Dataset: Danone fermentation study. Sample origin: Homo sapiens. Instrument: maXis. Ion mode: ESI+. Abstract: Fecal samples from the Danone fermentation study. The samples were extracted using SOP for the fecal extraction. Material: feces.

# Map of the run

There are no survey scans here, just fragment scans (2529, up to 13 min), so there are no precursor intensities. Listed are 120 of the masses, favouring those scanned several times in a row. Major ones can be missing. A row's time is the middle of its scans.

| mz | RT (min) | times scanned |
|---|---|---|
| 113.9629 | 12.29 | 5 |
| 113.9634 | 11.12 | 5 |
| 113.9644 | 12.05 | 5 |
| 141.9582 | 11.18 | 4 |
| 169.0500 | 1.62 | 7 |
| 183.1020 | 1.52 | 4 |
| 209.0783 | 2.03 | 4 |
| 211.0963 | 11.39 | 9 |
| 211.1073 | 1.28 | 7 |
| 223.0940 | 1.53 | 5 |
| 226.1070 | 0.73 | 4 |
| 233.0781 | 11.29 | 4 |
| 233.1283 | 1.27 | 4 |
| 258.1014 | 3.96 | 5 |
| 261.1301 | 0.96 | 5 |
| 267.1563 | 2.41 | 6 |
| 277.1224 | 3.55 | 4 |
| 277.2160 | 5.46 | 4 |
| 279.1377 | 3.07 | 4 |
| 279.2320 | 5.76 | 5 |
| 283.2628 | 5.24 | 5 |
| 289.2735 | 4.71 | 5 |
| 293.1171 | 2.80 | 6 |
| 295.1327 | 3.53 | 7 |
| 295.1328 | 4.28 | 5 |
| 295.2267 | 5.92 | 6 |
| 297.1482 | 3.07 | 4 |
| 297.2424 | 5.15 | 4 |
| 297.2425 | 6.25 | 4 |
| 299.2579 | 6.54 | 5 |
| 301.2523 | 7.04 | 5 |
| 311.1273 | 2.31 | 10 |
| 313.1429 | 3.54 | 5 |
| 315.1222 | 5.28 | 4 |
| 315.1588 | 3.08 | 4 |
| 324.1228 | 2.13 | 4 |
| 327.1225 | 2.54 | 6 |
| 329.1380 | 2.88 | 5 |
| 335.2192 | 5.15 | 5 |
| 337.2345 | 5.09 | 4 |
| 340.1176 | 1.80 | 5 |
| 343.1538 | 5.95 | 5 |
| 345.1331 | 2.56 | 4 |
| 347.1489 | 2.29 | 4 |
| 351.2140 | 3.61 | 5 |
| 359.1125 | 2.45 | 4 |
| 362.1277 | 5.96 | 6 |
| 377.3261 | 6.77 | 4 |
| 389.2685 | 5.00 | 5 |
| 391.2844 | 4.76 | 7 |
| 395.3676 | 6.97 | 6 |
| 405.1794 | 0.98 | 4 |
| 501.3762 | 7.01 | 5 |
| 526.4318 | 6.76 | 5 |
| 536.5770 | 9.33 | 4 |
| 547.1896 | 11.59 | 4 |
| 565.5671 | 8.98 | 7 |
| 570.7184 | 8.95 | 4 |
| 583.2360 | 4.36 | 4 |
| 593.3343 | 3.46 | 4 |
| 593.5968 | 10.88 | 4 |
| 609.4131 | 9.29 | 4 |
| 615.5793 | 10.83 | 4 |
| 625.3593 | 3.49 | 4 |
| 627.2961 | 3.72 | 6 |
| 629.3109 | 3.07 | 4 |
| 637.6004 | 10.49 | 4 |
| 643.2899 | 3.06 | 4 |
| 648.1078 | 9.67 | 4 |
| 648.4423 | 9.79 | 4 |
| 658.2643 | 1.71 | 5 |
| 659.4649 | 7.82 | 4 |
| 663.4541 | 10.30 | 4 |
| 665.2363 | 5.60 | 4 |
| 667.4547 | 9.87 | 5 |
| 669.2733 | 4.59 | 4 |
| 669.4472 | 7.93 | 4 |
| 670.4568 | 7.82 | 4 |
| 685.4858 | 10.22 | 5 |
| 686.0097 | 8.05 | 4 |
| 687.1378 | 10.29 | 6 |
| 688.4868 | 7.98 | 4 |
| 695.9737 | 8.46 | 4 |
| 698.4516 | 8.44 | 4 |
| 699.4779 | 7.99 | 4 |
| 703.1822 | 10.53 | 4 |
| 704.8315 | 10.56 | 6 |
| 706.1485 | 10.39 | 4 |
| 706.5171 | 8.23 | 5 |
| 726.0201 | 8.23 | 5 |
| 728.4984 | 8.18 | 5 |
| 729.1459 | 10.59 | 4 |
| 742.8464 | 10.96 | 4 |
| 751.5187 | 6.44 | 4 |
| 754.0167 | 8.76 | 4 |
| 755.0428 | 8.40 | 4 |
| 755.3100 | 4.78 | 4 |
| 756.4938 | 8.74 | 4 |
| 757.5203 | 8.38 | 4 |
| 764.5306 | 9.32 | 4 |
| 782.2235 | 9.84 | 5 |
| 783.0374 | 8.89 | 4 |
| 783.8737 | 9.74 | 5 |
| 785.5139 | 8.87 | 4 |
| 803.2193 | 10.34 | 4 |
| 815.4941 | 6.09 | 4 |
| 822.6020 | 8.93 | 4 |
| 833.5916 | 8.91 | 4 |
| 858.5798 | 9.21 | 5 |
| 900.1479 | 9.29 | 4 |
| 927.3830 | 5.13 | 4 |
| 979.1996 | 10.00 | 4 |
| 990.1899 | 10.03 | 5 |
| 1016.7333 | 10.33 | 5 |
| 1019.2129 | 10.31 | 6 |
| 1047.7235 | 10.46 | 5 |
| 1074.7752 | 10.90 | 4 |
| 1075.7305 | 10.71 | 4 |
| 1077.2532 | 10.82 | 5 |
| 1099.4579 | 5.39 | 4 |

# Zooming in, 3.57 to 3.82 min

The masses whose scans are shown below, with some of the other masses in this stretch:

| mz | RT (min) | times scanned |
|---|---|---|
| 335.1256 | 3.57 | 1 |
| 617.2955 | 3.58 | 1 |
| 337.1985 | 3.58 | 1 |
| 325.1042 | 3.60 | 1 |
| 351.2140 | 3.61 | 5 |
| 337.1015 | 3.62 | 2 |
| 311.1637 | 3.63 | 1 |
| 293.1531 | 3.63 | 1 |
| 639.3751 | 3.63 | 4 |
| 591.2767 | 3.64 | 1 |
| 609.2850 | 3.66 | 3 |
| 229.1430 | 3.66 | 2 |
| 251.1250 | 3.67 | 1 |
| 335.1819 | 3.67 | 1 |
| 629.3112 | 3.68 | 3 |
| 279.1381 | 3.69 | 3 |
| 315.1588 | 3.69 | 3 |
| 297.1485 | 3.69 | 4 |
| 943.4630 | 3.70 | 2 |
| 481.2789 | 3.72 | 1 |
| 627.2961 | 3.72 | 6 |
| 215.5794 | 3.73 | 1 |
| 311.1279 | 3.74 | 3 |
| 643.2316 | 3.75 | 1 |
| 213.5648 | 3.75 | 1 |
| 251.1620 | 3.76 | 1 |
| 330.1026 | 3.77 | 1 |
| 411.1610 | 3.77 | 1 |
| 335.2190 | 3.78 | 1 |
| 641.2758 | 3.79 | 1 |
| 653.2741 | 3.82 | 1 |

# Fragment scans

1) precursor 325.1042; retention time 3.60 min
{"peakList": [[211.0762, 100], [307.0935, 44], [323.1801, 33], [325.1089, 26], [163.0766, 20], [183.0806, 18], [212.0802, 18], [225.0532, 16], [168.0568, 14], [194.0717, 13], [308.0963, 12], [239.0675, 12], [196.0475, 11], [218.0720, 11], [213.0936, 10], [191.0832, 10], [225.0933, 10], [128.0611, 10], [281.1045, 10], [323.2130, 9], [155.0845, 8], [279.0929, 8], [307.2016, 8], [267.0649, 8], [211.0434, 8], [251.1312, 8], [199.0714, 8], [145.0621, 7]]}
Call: Tentative composition C17H18NaO5+. Estimated probability 0.80.
Annotated peaks:
  307.0935: C17H16NaO4+ (loss of H2O)
  239.0675: C13H12NaO3+ (loss of C4H6O2)
  225.0532: C14H9O3+
  218.0720: C16H10O+•
  211.0762: C14H11O2+
  194.0717: C14H10O+•
  183.0806: C13H11O+
  168.0568: C12H8O+•
  155.0845: C12H11+
  145.0621: C8H10NaO+
  128.0611: C10H8+•

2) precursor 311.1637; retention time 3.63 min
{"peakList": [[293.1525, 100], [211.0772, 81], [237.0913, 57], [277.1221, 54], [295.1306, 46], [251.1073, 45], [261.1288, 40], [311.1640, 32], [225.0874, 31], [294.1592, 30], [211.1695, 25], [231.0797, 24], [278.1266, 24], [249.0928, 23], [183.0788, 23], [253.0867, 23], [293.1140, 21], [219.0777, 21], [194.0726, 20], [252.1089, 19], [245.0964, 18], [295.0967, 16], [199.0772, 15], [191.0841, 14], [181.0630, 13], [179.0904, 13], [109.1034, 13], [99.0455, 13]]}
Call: Ion C20H23O3+, likely [M+H]+ of C20H22O3; structure open.

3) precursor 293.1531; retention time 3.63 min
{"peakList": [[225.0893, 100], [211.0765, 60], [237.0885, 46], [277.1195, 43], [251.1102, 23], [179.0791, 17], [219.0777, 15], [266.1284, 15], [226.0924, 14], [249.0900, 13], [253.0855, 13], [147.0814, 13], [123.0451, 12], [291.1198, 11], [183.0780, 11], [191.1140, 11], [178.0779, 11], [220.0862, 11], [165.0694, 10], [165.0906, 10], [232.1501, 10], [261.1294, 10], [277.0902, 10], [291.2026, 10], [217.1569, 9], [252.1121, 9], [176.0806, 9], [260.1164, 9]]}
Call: Appears at about the same time as scan 2, and the two masses fit one molecule, C20H22O3, as [M+H]+ there and [M+H-H2O]+ here. Without that clue: Unknown.

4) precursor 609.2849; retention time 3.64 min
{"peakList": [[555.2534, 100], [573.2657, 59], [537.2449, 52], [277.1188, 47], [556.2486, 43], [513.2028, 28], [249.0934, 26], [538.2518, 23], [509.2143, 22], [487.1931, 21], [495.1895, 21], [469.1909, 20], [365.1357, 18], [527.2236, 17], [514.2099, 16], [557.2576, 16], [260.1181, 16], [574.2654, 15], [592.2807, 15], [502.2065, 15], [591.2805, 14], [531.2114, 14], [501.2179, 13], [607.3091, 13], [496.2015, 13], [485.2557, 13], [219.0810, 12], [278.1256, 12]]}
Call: Losses from the precursor: 2 H2O to 573.2657, 3 H2O to 555.2534.

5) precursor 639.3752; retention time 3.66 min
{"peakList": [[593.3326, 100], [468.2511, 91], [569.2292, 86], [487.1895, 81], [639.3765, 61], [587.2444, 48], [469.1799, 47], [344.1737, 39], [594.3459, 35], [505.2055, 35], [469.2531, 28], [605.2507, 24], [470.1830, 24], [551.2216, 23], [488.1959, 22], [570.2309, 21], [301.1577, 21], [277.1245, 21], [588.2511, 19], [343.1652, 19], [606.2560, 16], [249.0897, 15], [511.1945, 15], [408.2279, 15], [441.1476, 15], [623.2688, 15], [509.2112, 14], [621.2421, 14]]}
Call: Composition C35H51N4O7+; not identified further. This scan alone may not settle the call.

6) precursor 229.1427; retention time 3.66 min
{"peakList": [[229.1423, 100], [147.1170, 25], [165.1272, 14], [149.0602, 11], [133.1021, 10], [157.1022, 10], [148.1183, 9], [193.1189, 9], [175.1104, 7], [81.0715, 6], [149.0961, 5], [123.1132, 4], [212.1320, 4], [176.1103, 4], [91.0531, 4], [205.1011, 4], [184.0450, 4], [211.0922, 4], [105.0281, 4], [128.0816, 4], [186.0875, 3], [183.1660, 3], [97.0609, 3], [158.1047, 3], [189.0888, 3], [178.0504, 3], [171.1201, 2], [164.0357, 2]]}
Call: Composition C12H21O4+; not identified further.

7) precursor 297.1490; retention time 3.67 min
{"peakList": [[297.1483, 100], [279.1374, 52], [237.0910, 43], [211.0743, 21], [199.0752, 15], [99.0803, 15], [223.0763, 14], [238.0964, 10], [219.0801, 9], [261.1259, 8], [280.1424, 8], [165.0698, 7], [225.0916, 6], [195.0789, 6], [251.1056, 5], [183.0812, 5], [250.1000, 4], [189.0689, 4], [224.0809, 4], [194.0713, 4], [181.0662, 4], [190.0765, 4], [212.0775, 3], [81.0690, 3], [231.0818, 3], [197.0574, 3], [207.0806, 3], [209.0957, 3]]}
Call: Composition C19H21O3+; not identified further. Estimated probability 1.00.
Annotated peaks:
  297.1483: precursor
  279.1374: C19H19O2+ (loss of H2O)
  261.1259: C19H17O+ (loss of 2 H2O)
  251.1056: C17H15O2+ (loss of C2H6O)
  237.0910: C16H13O2+ (loss of C3H8O)
  225.0916: C15H13O2+ (loss of C4H8O)
  223.0763: C15H11O2+ (loss of C4H10O)
  219.0801: C16H11O+
  211.0743: C14H11O2+ (loss of C5H10O)
  209.0957: C15H13O+ (loss of C4H8O2)
  207.0806: C15H11O+ (loss of C4H10O2)
  199.0752: C13H11O2+ (loss of C6H10O)
  183.0812: C13H11O+
  165.0698: C13H9+
  99.0803: C6H11O+
  81.0690: C6H9+

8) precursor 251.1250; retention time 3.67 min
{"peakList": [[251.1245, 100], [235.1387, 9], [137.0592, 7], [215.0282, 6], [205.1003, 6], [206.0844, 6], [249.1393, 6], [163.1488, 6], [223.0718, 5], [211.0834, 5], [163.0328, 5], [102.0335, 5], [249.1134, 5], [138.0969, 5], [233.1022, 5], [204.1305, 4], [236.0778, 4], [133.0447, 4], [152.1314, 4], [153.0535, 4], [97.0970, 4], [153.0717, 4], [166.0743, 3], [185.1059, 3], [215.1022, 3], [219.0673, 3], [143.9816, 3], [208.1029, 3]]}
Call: Tentative composition C12H20NaO4+. This scan alone may not settle the call.

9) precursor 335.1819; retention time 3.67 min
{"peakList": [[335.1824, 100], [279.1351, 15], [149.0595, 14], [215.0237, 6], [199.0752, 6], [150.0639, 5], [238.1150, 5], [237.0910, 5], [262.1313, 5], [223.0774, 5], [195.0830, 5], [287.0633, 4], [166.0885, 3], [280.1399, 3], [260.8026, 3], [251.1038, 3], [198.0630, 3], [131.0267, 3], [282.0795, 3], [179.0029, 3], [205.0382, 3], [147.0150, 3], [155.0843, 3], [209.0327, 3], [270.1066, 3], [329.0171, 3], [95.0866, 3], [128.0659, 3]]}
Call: Tentative composition C17H28NaO5+. This ion alone may not settle the call.

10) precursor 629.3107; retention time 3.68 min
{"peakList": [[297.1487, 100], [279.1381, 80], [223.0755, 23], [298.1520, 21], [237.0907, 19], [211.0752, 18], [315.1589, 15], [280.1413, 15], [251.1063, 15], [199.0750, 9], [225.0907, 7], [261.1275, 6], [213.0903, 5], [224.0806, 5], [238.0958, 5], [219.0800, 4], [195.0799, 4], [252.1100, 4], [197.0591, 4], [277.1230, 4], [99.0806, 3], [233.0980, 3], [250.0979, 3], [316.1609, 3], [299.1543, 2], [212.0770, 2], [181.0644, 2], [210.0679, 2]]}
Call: Composition C38H45O8+; not identified further. Estimated probability 0.99.
Annotated peaks:
  315.1589: C19H23O4+
  297.1487: C19H21O3+
  279.1381: C19H19O2+
  261.1275: C19H17O+
  251.1063: C17H15O2+
  237.0907: C16H13O2+
  225.0907: C15H13O2+
  223.0755: C15H11O2+
  219.0800: C16H11O+
  213.0903: C14H13O2+
  211.0752: C14H11O2+
  199.0750: C13H11O2+

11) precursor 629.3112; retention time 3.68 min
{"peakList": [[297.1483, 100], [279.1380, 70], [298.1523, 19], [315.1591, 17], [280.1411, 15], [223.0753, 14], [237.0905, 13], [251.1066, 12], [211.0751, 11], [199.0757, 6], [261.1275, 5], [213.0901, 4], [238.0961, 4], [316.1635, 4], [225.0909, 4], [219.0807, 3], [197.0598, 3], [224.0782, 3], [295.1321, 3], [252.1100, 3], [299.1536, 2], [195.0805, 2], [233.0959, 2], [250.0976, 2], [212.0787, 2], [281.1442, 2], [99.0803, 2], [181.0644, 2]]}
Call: Composition C38H45O8+; not identified further. Estimated probability 0.99.
Annotated peaks:
  315.1591: C19H23O4+
  297.1483: C19H21O3+
  279.1380: C19H19O2+
  261.1275: C19H17O+
  251.1066: C17H15O2+
  237.0905: C16H13O2+
  223.0753: C15H11O2+
  213.0901: C14H13O2+
  211.0751: C14H11O2+
  199.0757: C13H11O2+

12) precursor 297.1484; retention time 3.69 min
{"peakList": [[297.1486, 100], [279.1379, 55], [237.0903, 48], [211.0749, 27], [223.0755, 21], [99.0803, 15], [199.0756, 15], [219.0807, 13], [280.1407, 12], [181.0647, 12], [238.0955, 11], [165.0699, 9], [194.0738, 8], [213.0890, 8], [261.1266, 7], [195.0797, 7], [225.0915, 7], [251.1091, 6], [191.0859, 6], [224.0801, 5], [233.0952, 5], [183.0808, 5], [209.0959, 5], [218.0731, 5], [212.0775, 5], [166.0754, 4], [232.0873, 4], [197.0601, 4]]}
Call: Composition C19H21O3+; not identified further. Estimated probability 1.00.
Annotated peaks:
  297.1486: precursor
  279.1379: C19H19O2+ (loss of H2O)
  261.1266: C19H17O+ (loss of 2 H2O)
  237.0903: C16H13O2+ (loss of C3H8O)
  233.0952: C17H13O+
  225.0915: C15H13O2+ (loss of C4H8O)
  223.0755: C15H11O2+ (loss of C4H10O)
  219.0807: C16H11O+
  211.0749: C14H11O2+ (loss of C5H10O)
  209.0959: C15H13O+ (loss of C4H8O2)
  199.0756: C13H11O2+ (loss of C6H10O)
  197.0601: C13H9O2+
  195.0797: C14H11O+
  191.0859: C15H11+
  183.0808: C13H11O+
  181.0647: C13H9O+
  165.0699: C13H9+
  99.0803: C6H11O+

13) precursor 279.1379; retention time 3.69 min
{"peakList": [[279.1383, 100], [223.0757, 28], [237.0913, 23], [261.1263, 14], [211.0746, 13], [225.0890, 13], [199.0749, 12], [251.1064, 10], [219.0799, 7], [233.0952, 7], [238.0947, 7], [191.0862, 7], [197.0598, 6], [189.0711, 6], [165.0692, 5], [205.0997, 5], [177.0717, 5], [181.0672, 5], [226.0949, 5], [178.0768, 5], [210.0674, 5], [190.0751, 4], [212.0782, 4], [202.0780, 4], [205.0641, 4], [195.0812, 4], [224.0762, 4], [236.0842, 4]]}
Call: Composition C19H19O2+; not identified further. Estimated probability 1.00.
Annotated peaks:
  279.1383: precursor
  261.1263: C19H17O+ (loss of H2O)
  251.1064: C17H15O2+ (loss of C2H4)
  237.0913: C16H13O2+ (loss of C3H6)
  233.0952: C17H13O+ (loss of C2H6O)
  223.0757: C15H11O2+ (loss of C4H8)
  219.0799: C16H11O+ (loss of C3H8O)
  211.0746: C14H11O2+ (loss of C5H8)
  210.0674: C14H10O2+•
  205.0641: C15H9O+ (loss of C4H10O)
  202.0780: C16H10+•
  199.0749: C13H11O2+ (loss of C6H8)
  197.0598: C13H9O2+ (loss of C6H10)
  195.0812: C14H11O+ (loss of C5H8O)
  191.0862: C15H11+ (loss of C4H8O2)
  178.0768: C14H10+•
  165.0692: C13H9+

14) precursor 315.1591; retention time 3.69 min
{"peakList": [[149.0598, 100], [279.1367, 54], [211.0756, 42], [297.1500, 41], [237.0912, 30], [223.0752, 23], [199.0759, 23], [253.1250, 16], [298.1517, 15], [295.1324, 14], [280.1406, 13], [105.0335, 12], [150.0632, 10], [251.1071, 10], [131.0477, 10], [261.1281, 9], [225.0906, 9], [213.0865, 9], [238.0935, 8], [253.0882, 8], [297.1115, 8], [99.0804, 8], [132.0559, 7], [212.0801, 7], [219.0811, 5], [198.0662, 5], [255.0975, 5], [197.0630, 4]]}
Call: Tentatively Oc1ccc2cc1-c1cc(ccc1O)CCC(O)CC(O)CC2 or a related isomer (C19H22O4, [M+H]+). Estimated probability 0.51.
Possible structures for C19H22O4 [M+H]+ (probability):
  28% Oc1ccc2cc1-c1cc(ccc1O)CCC(O)CC(O)CC2
  72% something else
Annotated peaks:
  279.1367: C19H19O2+ (loss of 2 H2O)
  261.1281: C19H17O+ (loss of 3 H2O)
  251.1071: C17H15O2+
  237.0912: C16H13O2+
  225.0906: C15H13O2+ (loss of C4H10O2)
  219.0811: C16H11O+
  211.0756: C14H11O2+
  199.0759: C13H11O2+
  149.0598: C9H9O2+
  105.0335: C7H5O+
  99.0804: C6H11O+

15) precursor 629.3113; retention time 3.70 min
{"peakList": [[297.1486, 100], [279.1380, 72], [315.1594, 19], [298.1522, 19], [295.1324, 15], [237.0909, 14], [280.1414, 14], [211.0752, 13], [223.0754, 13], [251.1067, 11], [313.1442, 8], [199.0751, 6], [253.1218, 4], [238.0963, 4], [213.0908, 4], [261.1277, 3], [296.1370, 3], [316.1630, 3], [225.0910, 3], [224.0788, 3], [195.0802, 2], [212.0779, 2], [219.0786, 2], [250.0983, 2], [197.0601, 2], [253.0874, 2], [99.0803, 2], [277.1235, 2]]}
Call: Composition C38H45O8+; not identified further. Estimated probability 0.99.
Annotated peaks:
  315.1594: C19H23O4+
  313.1442: C19H21O4+
  297.1486: C19H21O3+
  295.1324: C19H19O3+
  279.1380: C19H19O2+
  251.1067: C17H15O2+
  237.0909: C16H13O2+
  223.0754: C15H11O2+
  211.0752: C14H11O2+
  199.0751: C13H11O2+

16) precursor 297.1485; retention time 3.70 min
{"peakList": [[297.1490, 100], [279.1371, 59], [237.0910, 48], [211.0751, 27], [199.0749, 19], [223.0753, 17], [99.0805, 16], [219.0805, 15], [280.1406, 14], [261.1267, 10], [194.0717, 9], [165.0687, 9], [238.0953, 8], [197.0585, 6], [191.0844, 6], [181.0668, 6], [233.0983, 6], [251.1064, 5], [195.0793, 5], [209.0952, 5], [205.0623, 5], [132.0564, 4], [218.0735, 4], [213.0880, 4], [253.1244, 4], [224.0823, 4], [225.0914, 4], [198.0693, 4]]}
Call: Comes out with scan 14, and together they fit one molecule, C19H22O4, as [M+H]+ there and [M+H-H2O]+ here. The ion is then C19H21O3+.
Annotated peaks:
  297.1490: precursor
  279.1371: C19H19O2+ (loss of H2O)
  261.1267: C19H17O+ (loss of 2 H2O)
  251.1064: C17H15O2+ (loss of C2H6O)
  237.0910: C16H13O2+ (loss of C3H8O)
  225.0914: C15H13O2+ (loss of C4H8O)
  223.0753: C15H11O2+ (loss of C4H10O)
  219.0805: C16H11O+
  211.0751: C14H11O2+ (loss of C5H10O)
  209.0952: C15H13O+ (loss of C4H8O2)
  199.0749: C13H11O2+ (loss of C6H10O)
  197.0585: C13H9O2+
  195.0793: C14H11O+
  194.0717: C14H10O+•
  191.0844: C15H11+
  165.0687: C13H9+
  99.0805: C6H11O+

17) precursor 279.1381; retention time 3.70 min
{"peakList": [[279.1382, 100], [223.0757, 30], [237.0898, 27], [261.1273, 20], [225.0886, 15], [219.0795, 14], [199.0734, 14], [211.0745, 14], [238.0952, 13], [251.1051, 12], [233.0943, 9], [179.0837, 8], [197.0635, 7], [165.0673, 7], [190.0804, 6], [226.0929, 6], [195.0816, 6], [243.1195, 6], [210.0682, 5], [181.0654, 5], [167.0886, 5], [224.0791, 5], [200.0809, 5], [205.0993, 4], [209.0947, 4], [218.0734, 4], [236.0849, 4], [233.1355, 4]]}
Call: Comes out with scan 14, and together they fit one molecule, C19H22O4, as [M+H]+ there and [M+H-2H2O]+ here. The ion is then C19H19O2+.
Annotated peaks:
  279.1382: precursor
  261.1273: C19H17O+ (loss of H2O)
  251.1051: C17H15O2+ (loss of C2H4)
  237.0898: C16H13O2+ (loss of C3H6)
  223.0757: C15H11O2+ (loss of C4H8)
  219.0795: C16H11O+ (loss of C3H8O)
  218.0734: C16H10O+•
  211.0745: C14H11O2+ (loss of C5H8)
  210.0682: C14H10O2+•
  209.0947: C15H13O+ (loss of C4H6O)
  181.0654: C13H9O+ (loss of C6H10O)

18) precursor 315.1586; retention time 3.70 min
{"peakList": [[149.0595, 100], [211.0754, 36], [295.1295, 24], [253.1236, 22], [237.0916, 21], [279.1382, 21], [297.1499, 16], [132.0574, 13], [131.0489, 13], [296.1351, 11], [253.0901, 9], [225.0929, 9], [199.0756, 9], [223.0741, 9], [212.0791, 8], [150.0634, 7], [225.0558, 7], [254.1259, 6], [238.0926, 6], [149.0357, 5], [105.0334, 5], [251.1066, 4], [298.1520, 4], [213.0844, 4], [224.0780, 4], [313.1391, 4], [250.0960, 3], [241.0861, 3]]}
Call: Ion C19H23O4+, likely [M+H]+ of C19H22O4; structure open. This scan alone may not settle the call. Estimated probability 0.82.
Possible structures for C19H22O4 [M+H]+ (probability):
  25% Oc1ccc2cc1-c1cc(ccc1O)CCC(O)CC(O)CC2
  75% something else
Annotated peaks:
  279.1382: C19H19O2+ (loss of 2 H2O)
  251.1066: C17H15O2+
  237.0916: C16H13O2+
  211.0754: C14H11O2+
  199.0756: C13H11O2+
  149.0595: C9H9O2+
  132.0574: C9H8O+•
  131.0489: C9H7O+
  105.0334: C7H5O+

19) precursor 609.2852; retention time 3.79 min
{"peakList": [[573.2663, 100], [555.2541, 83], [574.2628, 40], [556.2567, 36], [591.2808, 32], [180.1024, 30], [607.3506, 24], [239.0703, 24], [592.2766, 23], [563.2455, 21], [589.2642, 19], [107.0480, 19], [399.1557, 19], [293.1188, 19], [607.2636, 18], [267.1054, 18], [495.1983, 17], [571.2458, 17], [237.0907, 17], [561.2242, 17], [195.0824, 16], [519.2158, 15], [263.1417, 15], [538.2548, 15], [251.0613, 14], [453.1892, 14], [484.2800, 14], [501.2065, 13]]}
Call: Losses from the precursor: 2 H2O to 573.2663, C2H6O to 563.2455, 3 H2O to 555.2541.

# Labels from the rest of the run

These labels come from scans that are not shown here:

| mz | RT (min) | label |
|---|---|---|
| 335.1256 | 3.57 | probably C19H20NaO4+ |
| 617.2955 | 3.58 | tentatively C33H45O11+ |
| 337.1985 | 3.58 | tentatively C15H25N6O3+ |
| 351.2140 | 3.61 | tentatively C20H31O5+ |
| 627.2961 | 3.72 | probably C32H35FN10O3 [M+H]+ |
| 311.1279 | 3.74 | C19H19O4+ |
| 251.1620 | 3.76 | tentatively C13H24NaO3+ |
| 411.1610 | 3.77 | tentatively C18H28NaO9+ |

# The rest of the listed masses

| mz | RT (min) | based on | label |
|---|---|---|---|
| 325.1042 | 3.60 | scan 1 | tentatively C17H18NaO5+ |
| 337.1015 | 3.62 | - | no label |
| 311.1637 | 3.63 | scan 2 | probably C20H22O3 [M+H]+ |
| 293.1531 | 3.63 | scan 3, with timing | probably [M+H-H2O]+ of the molecule that gives 311.1637 (C20H22O3) |
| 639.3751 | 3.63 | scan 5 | probably C35H51N4O7+ |
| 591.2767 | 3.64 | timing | probably [M+H-2H2O]+ of the molecule that gives 627.2961 (C32H35FN10O3) |
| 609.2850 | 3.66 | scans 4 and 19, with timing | probably [M+H-H2O]+ of the molecule that gives 627.2961 (C32H35FN10O3) |
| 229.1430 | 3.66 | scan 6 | probably C12H21O4+ |
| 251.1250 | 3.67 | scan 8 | tentatively C12H20NaO4+ |
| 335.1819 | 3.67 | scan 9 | tentatively C17H28NaO5+ |
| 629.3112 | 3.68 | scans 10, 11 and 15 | C38H45O8+ |
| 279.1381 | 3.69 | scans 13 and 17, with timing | probably [M+H-2H2O]+ of the molecule that gives 315.1588 (tentatively Oc1ccc2cc1-c1cc(ccc1O)CCC(O)CC(O)CC2 or an isomer) |
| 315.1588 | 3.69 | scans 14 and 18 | tentatively Oc1ccc2cc1-c1cc(ccc1O)CCC(O)CC(O)CC2 or an isomer, C19H22O4 [M+H]+ |
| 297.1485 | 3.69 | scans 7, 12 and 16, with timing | probably [M+H-H2O]+ of the molecule that gives 315.1588 (tentatively Oc1ccc2cc1-c1cc(ccc1O)CCC(O)CC(O)CC2 or an isomer) |
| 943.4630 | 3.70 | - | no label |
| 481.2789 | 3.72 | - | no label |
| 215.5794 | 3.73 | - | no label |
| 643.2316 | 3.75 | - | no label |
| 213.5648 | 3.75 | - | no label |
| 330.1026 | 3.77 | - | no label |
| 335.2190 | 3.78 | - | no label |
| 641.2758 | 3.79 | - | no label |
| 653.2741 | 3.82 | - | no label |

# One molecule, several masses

- At 3.63 min, 2 masses probably come from one molecule, C20H22O3: 311.1637 [M+H]+ and 293.1531 [M+H-H2O]+.
- At 3.69 min, 3 masses probably come from one molecule, tentatively Oc1ccc2cc1-c1cc(ccc1O)CCC(O)CC(O)CC2 or an isomer (C19H22O4): 315.1588 [M+H]+, 297.1485 [M+H-H2O]+ and 279.1381 [M+H-2H2O]+.
- At 3.72 min, 3 masses probably come from one molecule, C32H35FN10O3: 627.2961 [M+H]+, 609.2850 [M+H-H2O]+ and 591.2767 [M+H-2H2O]+.